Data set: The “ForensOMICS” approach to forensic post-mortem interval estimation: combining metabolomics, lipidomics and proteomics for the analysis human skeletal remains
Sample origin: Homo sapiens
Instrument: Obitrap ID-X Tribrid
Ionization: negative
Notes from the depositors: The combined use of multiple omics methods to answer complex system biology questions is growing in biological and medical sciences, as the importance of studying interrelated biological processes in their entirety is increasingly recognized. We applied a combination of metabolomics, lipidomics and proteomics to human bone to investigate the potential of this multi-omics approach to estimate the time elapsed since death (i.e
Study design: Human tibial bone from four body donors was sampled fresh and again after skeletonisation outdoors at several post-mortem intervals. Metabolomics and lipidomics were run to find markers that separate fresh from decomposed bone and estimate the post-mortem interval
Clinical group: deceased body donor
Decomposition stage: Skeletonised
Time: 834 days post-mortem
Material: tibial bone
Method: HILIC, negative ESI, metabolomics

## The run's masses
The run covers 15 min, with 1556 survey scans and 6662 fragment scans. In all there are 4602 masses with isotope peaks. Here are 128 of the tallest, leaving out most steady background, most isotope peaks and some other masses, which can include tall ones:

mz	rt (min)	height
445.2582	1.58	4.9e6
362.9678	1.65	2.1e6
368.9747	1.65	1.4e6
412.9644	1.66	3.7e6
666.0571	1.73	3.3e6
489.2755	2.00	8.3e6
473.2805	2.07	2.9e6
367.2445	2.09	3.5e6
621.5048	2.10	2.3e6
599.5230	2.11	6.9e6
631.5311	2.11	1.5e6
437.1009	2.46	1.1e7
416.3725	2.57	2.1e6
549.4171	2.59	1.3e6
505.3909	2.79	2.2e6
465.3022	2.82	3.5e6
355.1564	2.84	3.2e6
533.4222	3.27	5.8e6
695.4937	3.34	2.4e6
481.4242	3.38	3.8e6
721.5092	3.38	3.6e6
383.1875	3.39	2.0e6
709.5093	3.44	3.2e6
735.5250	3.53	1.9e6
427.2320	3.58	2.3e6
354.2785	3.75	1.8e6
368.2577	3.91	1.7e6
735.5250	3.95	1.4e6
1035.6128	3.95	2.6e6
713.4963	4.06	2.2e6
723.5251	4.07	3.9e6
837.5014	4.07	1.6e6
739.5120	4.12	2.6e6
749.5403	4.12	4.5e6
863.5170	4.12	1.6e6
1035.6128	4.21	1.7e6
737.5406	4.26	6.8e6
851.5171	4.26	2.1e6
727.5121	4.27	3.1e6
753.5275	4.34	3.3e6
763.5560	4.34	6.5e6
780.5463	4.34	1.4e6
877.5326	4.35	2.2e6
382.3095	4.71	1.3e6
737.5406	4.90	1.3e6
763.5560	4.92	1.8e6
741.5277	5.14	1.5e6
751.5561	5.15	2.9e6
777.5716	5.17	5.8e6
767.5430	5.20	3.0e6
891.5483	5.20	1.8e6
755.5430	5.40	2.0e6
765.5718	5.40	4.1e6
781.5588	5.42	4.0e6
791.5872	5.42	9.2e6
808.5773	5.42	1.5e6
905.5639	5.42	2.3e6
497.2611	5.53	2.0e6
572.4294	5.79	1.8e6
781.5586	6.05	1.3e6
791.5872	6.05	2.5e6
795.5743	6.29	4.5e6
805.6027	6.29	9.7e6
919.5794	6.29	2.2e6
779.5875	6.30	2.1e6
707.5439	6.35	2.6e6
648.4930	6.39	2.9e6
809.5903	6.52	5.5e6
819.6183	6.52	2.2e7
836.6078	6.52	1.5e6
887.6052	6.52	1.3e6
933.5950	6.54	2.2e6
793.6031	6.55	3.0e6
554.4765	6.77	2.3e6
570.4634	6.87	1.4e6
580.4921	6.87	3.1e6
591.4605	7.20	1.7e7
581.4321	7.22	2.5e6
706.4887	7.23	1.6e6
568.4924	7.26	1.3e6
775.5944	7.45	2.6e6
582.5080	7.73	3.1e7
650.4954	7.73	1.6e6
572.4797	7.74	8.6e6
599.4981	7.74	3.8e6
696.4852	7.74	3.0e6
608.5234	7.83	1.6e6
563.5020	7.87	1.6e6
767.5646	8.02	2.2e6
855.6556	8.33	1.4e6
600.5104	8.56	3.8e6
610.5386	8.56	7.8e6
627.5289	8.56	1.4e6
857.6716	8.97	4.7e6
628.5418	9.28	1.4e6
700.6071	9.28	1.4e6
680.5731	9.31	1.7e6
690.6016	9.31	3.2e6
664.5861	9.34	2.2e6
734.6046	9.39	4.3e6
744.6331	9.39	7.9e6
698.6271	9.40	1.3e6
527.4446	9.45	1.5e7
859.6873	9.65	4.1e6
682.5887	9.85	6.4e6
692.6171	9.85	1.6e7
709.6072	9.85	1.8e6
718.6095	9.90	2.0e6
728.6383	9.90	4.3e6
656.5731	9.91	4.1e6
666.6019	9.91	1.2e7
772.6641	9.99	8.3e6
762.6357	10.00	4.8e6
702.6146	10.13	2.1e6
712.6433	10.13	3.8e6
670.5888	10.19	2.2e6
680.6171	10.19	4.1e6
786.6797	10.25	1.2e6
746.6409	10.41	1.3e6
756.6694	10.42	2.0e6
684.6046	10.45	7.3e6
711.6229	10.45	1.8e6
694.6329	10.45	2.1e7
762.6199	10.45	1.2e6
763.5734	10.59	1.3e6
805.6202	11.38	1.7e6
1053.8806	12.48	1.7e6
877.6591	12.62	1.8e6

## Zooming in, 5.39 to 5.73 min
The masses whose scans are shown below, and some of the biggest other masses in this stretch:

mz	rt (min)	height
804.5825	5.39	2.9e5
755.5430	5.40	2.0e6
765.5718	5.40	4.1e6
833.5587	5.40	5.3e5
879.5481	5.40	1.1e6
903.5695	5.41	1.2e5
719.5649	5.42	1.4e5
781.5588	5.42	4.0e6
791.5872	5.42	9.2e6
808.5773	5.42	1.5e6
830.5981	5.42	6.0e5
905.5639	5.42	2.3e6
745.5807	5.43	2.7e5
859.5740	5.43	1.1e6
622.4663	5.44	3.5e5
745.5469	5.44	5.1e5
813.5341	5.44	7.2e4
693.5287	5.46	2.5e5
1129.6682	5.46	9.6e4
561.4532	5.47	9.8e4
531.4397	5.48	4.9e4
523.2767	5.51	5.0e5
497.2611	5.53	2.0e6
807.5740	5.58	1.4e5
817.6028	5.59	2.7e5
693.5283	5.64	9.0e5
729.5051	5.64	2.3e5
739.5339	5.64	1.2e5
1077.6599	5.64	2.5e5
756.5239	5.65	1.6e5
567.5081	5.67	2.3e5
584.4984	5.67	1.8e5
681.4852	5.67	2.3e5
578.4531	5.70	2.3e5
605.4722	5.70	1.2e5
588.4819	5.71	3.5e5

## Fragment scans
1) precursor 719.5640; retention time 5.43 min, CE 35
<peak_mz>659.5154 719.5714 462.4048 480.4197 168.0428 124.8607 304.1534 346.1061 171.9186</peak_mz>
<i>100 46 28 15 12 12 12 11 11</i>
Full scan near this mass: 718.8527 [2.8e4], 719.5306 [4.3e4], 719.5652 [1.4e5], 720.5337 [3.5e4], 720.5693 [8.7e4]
Ranked ion formulas (unconfirmed): C39H80N2O7P-, score 0.09. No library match.

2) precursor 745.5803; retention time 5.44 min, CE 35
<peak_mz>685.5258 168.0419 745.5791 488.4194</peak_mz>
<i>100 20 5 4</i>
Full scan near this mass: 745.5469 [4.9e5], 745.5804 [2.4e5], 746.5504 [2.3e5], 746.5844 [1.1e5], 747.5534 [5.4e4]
Ranked ion formulas (unconfirmed): C41H82N2O7P-, score 0.14. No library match. The spectrum may be mixed.

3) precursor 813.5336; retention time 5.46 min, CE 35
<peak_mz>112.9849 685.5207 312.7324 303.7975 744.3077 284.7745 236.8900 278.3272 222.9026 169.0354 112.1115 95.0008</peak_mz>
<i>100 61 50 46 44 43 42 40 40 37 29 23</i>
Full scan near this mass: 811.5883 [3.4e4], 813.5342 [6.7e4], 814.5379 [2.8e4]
Best ion formula, uncertain: C41H79N2NaO10P-. Another ion of the same compound would help confirm this. Much of the strong signal is not assigned to this ion.

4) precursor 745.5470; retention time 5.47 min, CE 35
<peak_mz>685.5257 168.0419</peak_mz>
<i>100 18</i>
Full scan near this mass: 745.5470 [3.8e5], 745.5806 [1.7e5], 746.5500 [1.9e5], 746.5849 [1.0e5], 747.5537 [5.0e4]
[M+HCOO]- of SM 34:2;O2, C39H77N2O6P (rule-based lipid annotation). Sum composition; the individual chains are not resolved.

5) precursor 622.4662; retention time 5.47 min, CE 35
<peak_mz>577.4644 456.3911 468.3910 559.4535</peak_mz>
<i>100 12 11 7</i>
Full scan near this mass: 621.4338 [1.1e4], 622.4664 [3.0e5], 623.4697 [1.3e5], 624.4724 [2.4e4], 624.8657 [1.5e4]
Ion formula C36H64NO7-; adduct and structure open. A better scan would help confirm this. Confidence 0.97.

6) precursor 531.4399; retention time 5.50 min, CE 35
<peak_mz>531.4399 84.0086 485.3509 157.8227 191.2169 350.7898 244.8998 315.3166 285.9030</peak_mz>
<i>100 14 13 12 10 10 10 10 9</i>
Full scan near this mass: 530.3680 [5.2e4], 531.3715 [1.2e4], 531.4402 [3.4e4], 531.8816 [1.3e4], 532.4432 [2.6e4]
Ion formula C34H59O4-; adduct and structure open. A better scan would help confirm this. The spectrum may be mixed.

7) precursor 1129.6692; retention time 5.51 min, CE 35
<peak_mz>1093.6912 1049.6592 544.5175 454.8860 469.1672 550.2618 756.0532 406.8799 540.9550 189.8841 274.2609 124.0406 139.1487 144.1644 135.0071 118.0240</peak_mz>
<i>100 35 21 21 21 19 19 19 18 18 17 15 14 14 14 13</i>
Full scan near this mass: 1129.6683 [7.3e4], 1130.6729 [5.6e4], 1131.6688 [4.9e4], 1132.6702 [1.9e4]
Precursor loses HCl to 1093.6912. Formula: undetermined. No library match.

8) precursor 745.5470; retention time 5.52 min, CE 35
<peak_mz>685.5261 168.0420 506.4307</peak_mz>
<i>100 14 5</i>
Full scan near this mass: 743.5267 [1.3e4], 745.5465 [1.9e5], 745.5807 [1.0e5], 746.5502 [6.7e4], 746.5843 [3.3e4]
SM 34:2;O2, C39H77N2O6P, [M+HCOO]-; sphingomyelin by its class-specific fragments.

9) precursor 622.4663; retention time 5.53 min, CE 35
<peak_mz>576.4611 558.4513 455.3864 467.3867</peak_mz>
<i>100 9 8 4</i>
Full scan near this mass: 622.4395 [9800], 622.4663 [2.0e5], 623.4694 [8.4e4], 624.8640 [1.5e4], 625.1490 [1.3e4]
Ion formula C36H64NO7-; adduct and structure open. Confidence 0.99.

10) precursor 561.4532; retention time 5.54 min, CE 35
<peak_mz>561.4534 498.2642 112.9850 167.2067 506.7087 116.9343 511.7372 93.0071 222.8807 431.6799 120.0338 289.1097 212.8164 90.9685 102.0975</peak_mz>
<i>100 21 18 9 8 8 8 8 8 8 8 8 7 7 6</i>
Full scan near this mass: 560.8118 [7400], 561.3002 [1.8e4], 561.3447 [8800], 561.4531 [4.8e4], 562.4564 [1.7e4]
Best ion formula, uncertain: C35H61O5-. Another ion of the same compound would help confirm this.

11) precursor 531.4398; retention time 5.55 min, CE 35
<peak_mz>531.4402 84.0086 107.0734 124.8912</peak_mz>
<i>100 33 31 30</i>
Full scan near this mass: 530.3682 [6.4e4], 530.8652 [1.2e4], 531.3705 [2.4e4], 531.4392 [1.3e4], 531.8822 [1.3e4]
Ion formula C34H59O4-; adduct and structure open. A better scan would help confirm this. The spectrum may be mixed.

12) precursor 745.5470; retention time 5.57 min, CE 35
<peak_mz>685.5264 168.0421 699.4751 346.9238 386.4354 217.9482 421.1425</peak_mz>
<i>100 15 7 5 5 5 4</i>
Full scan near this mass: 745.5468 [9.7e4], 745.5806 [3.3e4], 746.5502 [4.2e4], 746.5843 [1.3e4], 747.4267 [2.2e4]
[M+HCOO]- of SM 34:2;O2, C39H77N2O6P (rule-based lipid annotation). Only the total of carbons and double bonds is known.

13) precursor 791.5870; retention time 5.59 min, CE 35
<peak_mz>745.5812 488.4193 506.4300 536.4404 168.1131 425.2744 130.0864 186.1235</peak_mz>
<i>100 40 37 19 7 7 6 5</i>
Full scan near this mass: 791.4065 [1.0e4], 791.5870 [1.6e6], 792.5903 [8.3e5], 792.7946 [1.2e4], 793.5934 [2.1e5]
Precursor loses CH2O2 to 745.5812. Best ion formula, uncertain: C42H84N2O9P-. A better scan would help confirm this. Confidence 0.73.

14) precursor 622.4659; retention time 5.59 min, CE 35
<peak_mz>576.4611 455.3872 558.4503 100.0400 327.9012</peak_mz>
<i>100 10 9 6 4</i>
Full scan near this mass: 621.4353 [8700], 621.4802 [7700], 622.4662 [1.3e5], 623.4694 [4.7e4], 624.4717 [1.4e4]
Ion formula C36H64NO7-; adduct and structure open. Confidence 0.99.

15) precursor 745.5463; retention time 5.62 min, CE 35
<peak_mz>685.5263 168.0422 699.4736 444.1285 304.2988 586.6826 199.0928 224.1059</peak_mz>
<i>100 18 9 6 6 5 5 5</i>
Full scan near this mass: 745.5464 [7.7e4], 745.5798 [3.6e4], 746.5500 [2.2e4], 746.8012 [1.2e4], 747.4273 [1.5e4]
sphingomyelin; SM 34:2;O2; C39H77N2O6P; [M+HCOO]-.

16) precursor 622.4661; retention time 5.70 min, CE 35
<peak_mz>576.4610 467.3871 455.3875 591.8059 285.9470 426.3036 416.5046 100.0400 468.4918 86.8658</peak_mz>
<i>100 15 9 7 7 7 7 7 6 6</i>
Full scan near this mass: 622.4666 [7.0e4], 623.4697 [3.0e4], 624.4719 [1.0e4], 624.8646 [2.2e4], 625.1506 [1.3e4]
Ion formula C36H64NO7-; adduct and structure open. Confidence 0.99.

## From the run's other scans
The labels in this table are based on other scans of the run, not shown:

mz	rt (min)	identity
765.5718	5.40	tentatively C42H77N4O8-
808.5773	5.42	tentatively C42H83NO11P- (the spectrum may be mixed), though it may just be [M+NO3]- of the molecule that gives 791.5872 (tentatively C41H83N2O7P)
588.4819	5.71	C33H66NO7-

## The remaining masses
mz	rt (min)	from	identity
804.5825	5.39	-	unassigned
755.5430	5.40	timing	probably [M+Cl]- of the molecule that gives 765.5718 (tentatively C41H76N4O6)
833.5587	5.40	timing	probably [M+HCOO+HCOONa]- of the molecule that gives 765.5718 (tentatively C41H76N4O6)
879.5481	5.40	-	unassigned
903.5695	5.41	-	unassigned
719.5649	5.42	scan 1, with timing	probably [M-H]- of the molecule that gives 765.5718 (tentatively C41H76N4O6)
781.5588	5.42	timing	probably [M+Cl]- of the molecule that gives 791.5872 (tentatively C41H83N2O7P)
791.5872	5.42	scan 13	tentatively C42H84N2O9P-, which with 745.5807, 781.5588 and 859.5740 fits [M+HCOO]- of C41H83N2O7P
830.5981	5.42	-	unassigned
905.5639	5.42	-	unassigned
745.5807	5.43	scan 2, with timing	probably [M-H]- of the molecule that gives 791.5872 (tentatively C41H83N2O7P)
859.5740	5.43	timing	probably [M+HCOO+HCOONa]- of the molecule that gives 791.5872 (tentatively C41H83N2O7P)
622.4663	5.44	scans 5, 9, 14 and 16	probably C36H64NO7-
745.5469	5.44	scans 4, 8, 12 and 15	SM 34:2;O2, C39H77N2O6P [M+HCOO]-
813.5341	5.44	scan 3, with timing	probably [M+HCOO+HCOONa]- of the molecule that gives 745.5469 (SM 34:2;O2)
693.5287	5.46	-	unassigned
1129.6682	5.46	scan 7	unassigned
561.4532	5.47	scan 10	tentatively C35H61O5-
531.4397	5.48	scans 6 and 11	probably C34H59O4- (the spectrum may be mixed)
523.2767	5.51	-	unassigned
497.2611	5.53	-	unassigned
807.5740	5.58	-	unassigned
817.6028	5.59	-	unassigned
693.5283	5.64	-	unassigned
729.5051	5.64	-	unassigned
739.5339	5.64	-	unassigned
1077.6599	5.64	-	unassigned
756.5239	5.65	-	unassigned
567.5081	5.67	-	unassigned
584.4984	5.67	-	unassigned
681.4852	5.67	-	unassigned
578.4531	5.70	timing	probably [M+Cl]- of the molecule that gives 588.4819 (C32H65NO5)
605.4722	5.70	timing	probably [M+NO3]- of the molecule that gives 588.4819 (C32H65NO5)

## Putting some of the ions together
- At 5.40 min, 4 masses probably come from one molecule, C41H76N4O6: 765.5718 [M+HCOO]-, 719.5649 [M-H]-, 755.5430 [M+Cl]- and 833.5587 [M+HCOO+HCOONa]-.
- At 5.42 min, 4 masses probably come from one molecule, C41H83N2O7P: 791.5872 [M+HCOO]-, 745.5807 [M-H]-, 781.5588 [M+Cl]- and 859.5740 [M+HCOO+HCOONa]-.
- At 5.44 min, 2 masses probably come from one molecule, SM 34:2;O2 (C39H77N2O6P): 745.5469 [M+HCOO]- and 813.5341 [M+HCOO+HCOONa]-.
- At 5.71 min, 3 masses probably come from one molecule, C32H65NO5: 588.4819 [M+HCOO]-, 578.4531 [M+Cl]- and 605.4722 [M+NO3]-.